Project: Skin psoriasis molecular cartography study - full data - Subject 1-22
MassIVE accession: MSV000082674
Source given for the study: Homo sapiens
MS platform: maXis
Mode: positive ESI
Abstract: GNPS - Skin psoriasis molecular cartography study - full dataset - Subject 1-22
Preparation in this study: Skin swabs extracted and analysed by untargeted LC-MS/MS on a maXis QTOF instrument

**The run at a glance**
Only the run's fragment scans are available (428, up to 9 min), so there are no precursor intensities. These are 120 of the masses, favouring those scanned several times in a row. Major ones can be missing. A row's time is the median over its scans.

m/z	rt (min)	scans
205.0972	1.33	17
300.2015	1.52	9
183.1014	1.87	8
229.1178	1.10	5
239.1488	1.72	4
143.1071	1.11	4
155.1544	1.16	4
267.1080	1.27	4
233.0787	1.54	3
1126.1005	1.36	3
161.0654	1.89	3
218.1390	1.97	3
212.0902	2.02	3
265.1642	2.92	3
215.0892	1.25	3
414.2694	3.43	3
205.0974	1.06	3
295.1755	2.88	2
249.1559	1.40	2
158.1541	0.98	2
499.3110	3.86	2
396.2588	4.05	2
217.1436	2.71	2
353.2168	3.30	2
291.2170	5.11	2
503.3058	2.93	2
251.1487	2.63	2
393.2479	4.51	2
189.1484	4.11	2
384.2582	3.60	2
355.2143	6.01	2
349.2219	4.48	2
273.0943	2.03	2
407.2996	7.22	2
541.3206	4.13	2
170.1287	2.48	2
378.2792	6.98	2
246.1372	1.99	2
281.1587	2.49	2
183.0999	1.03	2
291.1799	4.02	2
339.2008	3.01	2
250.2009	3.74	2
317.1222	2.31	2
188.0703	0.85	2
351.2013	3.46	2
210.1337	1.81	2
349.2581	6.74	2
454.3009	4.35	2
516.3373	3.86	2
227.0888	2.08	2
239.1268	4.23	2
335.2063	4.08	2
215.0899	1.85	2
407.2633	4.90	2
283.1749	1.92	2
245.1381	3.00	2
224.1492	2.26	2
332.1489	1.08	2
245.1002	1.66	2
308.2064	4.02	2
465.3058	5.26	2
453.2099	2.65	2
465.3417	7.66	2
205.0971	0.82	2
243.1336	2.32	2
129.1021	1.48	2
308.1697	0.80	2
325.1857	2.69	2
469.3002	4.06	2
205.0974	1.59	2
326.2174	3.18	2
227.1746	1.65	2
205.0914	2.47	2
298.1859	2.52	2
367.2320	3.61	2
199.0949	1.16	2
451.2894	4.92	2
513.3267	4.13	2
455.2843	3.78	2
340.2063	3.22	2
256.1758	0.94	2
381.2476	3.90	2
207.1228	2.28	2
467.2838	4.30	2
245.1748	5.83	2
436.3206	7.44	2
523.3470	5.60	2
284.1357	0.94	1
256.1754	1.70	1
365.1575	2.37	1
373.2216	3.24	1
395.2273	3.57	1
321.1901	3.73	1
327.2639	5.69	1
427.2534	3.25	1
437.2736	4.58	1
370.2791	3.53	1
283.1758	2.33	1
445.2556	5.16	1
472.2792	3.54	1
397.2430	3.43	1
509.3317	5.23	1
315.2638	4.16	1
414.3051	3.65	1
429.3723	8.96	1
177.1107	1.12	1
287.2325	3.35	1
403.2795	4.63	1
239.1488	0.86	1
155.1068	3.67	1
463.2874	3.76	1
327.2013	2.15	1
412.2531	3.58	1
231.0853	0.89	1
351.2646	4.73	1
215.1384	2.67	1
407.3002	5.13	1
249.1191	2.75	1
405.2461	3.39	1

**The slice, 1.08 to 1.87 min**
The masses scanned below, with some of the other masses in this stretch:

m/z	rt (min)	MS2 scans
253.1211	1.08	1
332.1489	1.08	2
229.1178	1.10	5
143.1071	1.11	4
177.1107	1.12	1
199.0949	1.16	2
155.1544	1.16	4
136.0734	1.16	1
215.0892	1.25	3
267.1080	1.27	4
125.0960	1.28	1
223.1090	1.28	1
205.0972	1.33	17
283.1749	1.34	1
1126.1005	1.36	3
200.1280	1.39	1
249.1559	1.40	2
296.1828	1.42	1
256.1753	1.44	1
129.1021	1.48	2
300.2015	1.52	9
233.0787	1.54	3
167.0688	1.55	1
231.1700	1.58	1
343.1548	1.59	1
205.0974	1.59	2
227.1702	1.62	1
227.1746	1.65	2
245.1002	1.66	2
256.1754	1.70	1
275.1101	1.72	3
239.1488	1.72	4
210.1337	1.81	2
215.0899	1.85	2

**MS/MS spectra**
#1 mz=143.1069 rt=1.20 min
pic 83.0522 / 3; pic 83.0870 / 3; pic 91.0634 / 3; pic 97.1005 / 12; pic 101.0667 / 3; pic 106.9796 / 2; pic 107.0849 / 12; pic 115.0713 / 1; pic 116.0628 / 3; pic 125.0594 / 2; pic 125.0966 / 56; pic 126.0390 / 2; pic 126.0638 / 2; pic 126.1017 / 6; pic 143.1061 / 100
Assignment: Ion C8H15O2+, likely [M+H]+ of C8H14O2; structure open. A better scan would help confirm this. Estimated probability 0.92.
Annotated peaks: 143.1061 precursor | 125.0966 C8H13O+ (loss of H2O) | 107.0849 C8H11+ (loss of 2 H2O) | 97.1005 C7H13+ (loss of CH2O2)
Possible structures for C8H14O2 [M+H]+ (probability): gamma-Octanolactone, CCCCC1CCC(=O)O1 0.09 | 3,6-Octanedione, CCC(=O)CCC(=O)CC 0.04 | 6-methylheptane-2,5-dione, CC(=O)CCC(=O)C(C)C 0.03 | 3-methylheptane-2,6-dione, CC(=O)CCC(C)C(C)=O 0.03 | 2,5-Octanedione, CCCC(=O)CCC(C)=O 0.03 | not listed 0.78

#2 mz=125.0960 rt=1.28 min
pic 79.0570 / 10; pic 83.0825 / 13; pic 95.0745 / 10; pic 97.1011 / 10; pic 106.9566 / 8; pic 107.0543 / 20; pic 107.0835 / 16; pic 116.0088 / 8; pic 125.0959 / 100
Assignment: Best ion formula, uncertain: C8H13O+.

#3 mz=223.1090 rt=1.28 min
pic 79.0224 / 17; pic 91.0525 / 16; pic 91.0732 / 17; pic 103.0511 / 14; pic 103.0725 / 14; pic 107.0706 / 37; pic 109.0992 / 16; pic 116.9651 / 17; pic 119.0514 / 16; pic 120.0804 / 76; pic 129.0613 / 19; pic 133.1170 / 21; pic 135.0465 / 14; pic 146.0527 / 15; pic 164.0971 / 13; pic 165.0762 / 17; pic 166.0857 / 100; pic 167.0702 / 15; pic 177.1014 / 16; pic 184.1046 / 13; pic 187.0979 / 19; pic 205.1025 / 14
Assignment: Ion C11H15N2O3+, likely [M+H]+ of C11H14N2O3; structure open.

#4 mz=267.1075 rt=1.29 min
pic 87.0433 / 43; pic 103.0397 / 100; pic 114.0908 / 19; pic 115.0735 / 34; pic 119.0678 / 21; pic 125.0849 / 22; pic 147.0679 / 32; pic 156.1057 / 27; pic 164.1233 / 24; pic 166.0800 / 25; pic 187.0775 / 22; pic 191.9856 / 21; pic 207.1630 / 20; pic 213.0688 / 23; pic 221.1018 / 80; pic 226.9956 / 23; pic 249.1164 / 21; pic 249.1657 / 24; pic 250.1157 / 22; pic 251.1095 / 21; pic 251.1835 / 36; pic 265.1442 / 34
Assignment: Best ion formula, uncertain: C10H19O8+.

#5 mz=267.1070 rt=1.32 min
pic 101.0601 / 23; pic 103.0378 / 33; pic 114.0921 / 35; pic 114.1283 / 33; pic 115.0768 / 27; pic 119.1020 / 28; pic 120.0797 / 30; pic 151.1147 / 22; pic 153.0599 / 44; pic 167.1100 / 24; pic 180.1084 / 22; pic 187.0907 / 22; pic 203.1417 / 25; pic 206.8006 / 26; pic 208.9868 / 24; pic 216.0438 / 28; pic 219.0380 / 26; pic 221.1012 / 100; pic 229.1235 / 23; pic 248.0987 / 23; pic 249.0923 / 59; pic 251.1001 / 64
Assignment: Precursor loses CH2O2 to 221.1012. By mass alone: 114.0921 C6H12NO+, 103.0378 C4H7O3+.

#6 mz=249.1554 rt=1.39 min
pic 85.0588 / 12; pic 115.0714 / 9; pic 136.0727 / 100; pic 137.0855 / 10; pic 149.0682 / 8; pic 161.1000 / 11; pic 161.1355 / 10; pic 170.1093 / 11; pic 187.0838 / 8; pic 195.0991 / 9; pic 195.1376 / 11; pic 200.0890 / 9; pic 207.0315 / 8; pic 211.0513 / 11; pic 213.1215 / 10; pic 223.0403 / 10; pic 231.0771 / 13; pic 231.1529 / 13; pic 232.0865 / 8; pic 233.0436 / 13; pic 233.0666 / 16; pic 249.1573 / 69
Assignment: Best ion formula, uncertain: C12H22N2NaO2+. Another ion of the same compound would help confirm this. Estimated probability 0.86.
Annotated peaks: 249.1573 precursor | 195.1376 C12H19O2+ (loss of H3N2Na) | 149.0682 C6H10N2NaO+ | 136.0727 C6H11NNaO+

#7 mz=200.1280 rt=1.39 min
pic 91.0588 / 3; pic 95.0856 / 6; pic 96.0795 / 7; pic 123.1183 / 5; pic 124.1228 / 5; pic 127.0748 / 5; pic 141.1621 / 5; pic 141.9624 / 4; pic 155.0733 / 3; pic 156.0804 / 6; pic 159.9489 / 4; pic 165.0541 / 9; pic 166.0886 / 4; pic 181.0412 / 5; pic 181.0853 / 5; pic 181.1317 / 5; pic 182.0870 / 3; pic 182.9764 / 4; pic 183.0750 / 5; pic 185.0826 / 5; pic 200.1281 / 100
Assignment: Best ion formula, uncertain: C10H18NO3+.

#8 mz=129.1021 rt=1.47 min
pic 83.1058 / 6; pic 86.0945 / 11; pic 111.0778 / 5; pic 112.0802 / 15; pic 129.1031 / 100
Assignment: Ion C6H13N2O+, likely [M+H]+ of C6H12N2O; structure open.

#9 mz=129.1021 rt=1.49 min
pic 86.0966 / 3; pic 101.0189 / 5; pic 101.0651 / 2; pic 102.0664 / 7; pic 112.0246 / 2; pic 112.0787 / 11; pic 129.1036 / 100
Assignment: Ion formula C6H13N2O+; adduct and structure open.

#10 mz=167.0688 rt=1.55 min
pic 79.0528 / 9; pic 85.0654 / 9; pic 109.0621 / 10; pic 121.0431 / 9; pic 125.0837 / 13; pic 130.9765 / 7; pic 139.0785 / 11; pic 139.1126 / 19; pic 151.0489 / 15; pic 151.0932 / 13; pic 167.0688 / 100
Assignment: Best ion formula, uncertain: C9H11O3+. A better scan would help confirm this.

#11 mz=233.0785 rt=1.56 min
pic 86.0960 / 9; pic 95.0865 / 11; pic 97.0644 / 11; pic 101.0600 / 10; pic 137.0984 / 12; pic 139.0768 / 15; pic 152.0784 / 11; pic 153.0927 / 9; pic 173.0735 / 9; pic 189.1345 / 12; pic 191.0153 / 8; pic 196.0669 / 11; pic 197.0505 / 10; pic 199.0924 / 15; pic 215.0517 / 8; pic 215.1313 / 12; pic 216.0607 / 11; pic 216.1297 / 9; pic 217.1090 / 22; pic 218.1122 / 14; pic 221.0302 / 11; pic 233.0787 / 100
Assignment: By mass alone: 95.0865 C7H11+, 86.0960 C5H12N+.

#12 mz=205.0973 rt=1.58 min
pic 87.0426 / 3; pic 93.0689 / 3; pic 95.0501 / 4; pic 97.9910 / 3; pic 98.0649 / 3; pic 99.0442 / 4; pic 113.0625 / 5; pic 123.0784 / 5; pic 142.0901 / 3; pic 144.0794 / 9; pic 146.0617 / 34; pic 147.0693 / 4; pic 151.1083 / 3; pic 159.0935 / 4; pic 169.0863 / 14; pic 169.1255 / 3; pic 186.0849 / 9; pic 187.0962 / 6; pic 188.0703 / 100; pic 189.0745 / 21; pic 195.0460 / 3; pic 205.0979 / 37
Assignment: [M+H]+ of C11H12N2O2, probably 2-(1H-indol-3-ylmethylamino)acetic acid, O=C(O)CNCc1c[nH]c2ccccc12. A better scan would help confirm this. Estimated probability 0.76.
Annotated peaks: 205.0979 precursor | 188.0703 C11H10NO2+ (loss of NH3) | 144.0794 C10H10N+ (loss of CH3NO2) | 95.0501 C6H7O+
Possible structures for C11H12N2O2 [M+H]+ (probability): 2-(1H-indol-3-ylmethylamino)acetic acid, O=C(O)CNCc1c[nH]c2ccccc12 0.76 | Tryptophan, NC(Cc1c[nH]c2ccccc12)C(=O)O 0.11 | not listed 0.13

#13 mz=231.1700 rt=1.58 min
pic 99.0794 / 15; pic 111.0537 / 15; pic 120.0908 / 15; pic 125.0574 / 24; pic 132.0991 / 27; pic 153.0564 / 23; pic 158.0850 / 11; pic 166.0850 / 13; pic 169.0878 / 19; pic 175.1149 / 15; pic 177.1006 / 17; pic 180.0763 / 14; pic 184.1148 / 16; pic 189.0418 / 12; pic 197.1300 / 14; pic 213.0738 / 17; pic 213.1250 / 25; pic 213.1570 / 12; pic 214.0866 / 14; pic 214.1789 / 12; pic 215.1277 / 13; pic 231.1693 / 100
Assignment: Best ion formula, uncertain: C11H23N2O3+. A better scan would help confirm this. Much of the strong signal is not assigned to this ion.

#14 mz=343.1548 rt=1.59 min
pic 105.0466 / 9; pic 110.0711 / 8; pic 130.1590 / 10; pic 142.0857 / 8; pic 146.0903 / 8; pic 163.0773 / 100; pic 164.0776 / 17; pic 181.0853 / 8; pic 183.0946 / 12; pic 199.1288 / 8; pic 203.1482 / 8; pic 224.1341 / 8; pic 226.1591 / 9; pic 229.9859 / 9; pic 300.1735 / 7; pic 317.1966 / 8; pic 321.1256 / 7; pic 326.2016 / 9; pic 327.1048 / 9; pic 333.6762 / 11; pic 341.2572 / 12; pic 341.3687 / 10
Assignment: Ion formula C20H23O5+; adduct and structure open. A better scan would help confirm this. Much of the strong signal is not assigned to this ion.

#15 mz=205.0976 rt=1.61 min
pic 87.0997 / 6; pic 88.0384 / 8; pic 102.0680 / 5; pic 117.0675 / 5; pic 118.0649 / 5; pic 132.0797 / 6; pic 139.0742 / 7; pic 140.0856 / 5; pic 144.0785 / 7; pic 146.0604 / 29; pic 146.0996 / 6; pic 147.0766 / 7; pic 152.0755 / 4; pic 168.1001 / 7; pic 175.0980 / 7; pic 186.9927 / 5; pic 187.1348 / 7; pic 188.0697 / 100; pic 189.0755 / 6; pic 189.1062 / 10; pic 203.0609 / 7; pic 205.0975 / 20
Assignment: [M+H]+ of C11H12N2O2, probably 2-(1H-indol-3-ylmethylamino)acetic acid, O=C(O)CNCc1c[nH]c2ccccc12. Estimated probability 0.81.
Annotated peaks: 205.0975 precursor | 188.0697 C11H10NO2+ (loss of NH3) | 146.0604 C9H8NO+ (loss of C2H5NO) | 139.0742 C8H11O2+ (loss of C3H2N2) | 132.0797 C9H10N+ (*Cc1c[nH]c2ccccc12) | 118.0649 C8H8N+ (*c1c[nH]c2ccccc12) | 88.0384 C3H6NO2+
Possible structures for C11H12N2O2 [M+H]+ (probability): 2-(1H-indol-3-ylmethylamino)acetic acid, O=C(O)CNCc1c[nH]c2ccccc12 0.81 | Tryptophan, NC(Cc1c[nH]c2ccccc12)C(=O)O 0.13 | not listed 0.06

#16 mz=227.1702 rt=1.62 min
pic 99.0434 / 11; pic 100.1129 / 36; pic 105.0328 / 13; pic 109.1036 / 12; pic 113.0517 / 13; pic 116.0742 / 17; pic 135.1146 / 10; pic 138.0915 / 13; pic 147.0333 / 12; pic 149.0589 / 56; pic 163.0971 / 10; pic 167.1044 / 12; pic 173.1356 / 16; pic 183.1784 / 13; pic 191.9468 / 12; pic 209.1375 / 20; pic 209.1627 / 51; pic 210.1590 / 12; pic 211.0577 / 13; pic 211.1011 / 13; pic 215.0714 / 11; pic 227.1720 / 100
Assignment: Unknown.

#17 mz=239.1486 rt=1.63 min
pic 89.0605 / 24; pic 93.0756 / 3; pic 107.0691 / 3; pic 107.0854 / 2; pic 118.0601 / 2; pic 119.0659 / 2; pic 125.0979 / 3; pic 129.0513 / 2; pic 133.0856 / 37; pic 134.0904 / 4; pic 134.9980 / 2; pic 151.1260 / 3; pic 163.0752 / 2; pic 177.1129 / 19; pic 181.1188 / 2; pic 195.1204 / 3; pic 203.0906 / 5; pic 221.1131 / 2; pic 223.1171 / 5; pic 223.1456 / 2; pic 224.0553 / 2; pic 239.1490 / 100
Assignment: [M+H]+ of C10H22O6; a weak lead is pentaethylene glycol, OCCOCCOCCOCCOCCO or something close to it. A better scan would help confirm this. Estimated probability 0.69.
Annotated peaks: 239.1490 precursor | 223.1171 C9H19O6+ (loss of CH4) | 177.1129 C8H17O4+ (loss of C2H6O2) | 133.0856 C6H13O3+ | 107.0854 C8H11+ | 107.0691 C4H11O3+ | 89.0605 C4H9O2+
Possible structures for C10H22O6 [M+H]+ (probability): pentaethylene glycol, OCCOCCOCCOCCOCCO 0.31 | not listed 0.69

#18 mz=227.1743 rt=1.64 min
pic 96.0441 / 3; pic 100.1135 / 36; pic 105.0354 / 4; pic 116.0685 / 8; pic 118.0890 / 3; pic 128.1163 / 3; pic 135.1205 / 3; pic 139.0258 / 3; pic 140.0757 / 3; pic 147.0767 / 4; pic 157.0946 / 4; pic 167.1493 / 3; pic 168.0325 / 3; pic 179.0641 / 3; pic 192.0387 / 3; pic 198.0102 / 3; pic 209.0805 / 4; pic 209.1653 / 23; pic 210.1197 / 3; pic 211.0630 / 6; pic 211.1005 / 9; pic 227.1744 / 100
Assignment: Best ion formula, uncertain: C12H23N2O2+. A better scan would help confirm this.

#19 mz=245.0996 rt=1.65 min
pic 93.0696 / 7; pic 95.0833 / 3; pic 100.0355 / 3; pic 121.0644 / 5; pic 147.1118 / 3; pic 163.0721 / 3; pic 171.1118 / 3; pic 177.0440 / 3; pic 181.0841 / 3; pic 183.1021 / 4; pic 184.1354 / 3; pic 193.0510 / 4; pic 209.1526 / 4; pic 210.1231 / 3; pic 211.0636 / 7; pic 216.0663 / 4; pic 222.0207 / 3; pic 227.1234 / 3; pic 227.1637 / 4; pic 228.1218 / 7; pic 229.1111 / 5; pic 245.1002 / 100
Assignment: Best ion formula, uncertain: C9H18NaO6+. Another ion of the same compound would help confirm this.

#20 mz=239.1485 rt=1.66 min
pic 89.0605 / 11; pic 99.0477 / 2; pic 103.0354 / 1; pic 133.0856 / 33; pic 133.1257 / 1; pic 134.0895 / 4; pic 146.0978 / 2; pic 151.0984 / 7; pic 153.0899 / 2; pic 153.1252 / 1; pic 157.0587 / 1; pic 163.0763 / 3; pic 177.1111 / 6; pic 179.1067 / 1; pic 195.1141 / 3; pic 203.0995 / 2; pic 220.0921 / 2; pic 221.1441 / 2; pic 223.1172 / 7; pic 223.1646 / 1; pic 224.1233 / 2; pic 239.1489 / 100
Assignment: [M+H]+ of C10H22O6, probably pentaethylene glycol, OCCOCCOCCOCCOCCO. Estimated probability 0.83. Likely class: Organooxygen compounds. A better scan would help confirm this.
Annotated peaks: 239.1489 precursor | 223.1172 C9H19O6+ (loss of CH4) | 177.1111 C8H17O4+ (*CCOCCOCCOCCO) | 153.0899 C9H13O2+ | 133.0856 C6H13O3+ (*CCOCCOCCO) | 89.0605 C4H9O2+ (*CCOCCO)
Possible structures for C10H22O6 [M+H]+ (probability): pentaethylene glycol, OCCOCCOCCOCCOCCO 0.83 | not listed 0.17

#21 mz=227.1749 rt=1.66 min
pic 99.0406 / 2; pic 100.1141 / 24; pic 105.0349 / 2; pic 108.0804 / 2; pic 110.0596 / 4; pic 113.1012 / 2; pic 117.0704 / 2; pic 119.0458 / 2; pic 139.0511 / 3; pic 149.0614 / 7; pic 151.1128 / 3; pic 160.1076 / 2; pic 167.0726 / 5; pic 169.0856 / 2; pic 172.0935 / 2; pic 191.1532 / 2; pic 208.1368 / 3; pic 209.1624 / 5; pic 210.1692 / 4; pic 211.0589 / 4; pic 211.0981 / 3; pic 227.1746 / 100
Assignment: Best ion formula, uncertain: C12H23N2O2+.

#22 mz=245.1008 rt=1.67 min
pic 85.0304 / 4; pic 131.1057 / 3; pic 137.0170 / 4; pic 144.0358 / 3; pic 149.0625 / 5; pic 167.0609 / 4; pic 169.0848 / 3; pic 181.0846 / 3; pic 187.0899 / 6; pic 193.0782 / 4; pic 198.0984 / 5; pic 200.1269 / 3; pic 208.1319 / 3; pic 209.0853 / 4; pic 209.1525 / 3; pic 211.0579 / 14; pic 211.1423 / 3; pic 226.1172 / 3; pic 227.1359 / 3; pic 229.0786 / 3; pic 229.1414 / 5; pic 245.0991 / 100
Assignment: Best ion formula, uncertain: C9H18NaO6+. Another ion of the same compound would help confirm this.

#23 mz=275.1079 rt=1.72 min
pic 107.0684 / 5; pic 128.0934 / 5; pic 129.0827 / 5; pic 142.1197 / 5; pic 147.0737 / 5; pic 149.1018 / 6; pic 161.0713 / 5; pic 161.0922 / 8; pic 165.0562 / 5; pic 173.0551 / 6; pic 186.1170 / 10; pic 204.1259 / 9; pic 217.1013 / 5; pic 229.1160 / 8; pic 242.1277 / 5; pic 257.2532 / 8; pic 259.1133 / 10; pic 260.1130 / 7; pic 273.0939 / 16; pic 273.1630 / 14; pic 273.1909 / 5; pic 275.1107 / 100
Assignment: Best ion formula, uncertain: C10H20NaO7+. Another ion of the same compound would help confirm this.

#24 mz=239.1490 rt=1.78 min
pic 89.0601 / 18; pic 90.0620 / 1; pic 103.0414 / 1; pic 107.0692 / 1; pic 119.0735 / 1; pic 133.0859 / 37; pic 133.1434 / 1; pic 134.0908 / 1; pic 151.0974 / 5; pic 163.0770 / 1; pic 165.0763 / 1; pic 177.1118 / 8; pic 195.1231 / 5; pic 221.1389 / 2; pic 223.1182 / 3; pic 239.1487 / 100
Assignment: [M+H]+ of C10H22O6, probably pentaethylene glycol, OCCOCCOCCOCCOCCO. Estimated probability 0.87.
Annotated peaks: 239.1487 precursor | 223.1182 C9H19O6+ (loss of CH4) | 221.1389 C10H21O5+ (loss of H2O) | 195.1231 C8H19O5+ (loss of C2H4O) | 177.1118 C8H17O4+ (*CCOCCOCCOCCO) | 151.0974 C6H15O4+ (*OCCOCCOCCO) | 133.0859 C6H13O3+ (*CCOCCOCCO) | 89.0601 C4H9O2+ (*CCOCCO)
Possible structures for C10H22O6 [M+H]+ (probability): pentaethylene glycol, OCCOCCOCCOCCOCCO 0.87 | not listed 0.13

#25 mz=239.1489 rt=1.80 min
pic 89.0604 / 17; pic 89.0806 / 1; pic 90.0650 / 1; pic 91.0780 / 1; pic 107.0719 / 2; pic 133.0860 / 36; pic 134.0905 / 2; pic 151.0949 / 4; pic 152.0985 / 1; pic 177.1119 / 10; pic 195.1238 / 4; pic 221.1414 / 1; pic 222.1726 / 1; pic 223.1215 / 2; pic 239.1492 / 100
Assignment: [M+H]+ of C10H22O6, probably pentaethylene glycol, OCCOCCOCCOCCOCCO. Estimated probability 0.87. Likely class: Organooxygen compounds.
Annotated peaks: 239.1492 precursor | 195.1238 C8H19O5+ (loss of C2H4O) | 177.1119 C8H17O4+ (*CCOCCOCCOCCO) | 133.0860 C6H13O3+ (*CCOCCOCCO) | 89.0604 C4H9O2+ (*CCOCCO)
Possible structures for C10H22O6 [M+H]+ (probability): pentaethylene glycol, OCCOCCOCCOCCOCCO 0.87 | not listed 0.13

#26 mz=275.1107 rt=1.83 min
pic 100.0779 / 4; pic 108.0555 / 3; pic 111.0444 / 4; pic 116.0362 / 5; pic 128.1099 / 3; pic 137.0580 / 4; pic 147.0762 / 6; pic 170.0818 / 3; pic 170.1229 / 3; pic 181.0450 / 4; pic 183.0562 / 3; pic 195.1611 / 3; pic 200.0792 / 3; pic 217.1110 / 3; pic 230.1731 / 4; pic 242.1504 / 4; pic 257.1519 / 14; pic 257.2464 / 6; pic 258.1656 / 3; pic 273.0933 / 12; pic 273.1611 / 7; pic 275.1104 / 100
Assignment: Precursor loses C2H5NO2 to 200.0792.

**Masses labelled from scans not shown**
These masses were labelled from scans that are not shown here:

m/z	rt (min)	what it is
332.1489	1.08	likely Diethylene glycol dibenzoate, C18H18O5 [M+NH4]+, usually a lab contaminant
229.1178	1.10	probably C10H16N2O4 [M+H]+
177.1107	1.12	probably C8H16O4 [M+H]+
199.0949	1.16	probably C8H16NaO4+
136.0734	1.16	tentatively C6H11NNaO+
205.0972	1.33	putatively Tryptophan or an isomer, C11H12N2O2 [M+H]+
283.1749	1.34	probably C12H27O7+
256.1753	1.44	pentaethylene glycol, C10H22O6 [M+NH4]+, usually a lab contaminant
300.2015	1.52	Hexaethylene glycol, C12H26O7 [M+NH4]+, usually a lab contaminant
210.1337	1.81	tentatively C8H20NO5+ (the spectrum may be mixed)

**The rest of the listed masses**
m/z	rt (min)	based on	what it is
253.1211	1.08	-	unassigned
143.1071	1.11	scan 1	probably C8H14O2 [M+H]+
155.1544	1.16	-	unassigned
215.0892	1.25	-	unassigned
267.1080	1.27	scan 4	tentatively C10H19O8+
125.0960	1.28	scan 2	tentatively C8H13O+
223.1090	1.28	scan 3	probably C11H14N2O3 [M+H]+
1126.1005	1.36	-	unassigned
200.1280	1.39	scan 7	tentatively C10H18NO3+
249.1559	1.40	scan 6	tentatively C12H22N2NaO2+
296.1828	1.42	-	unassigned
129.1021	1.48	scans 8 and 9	probably C6H12N2O [M+H]+
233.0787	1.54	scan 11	unassigned
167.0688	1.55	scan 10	tentatively C9H11O3+
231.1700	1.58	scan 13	tentatively C11H23N2O3+ (the spectrum may be mixed)
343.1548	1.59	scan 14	probably C20H23O5+ (the spectrum may be mixed)
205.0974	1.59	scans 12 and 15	likely 2-(1H-indol-3-ylmethylamino)acetic acid, C11H12N2O2 [M+H]+
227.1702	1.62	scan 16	unassigned
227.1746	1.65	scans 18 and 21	tentatively C12H23N2O2+
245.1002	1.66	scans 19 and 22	tentatively C9H18NaO6+
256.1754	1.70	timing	probably [M+NH4]+ of the molecule that gives 239.1488 (likely pentaethylene glycol), usually a lab contaminant
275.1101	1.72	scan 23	tentatively C10H20NaO7+
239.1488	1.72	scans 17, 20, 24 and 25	likely pentaethylene glycol, C10H22O6 [M+H]+, usually a lab contaminant
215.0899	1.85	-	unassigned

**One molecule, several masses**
- At 1.72 min, 2 masses probably come from one molecule, likely pentaethylene glycol (C10H22O6), usually a lab contaminant: 239.1488 [M+H]+ and 256.1754 [M+NH4]+.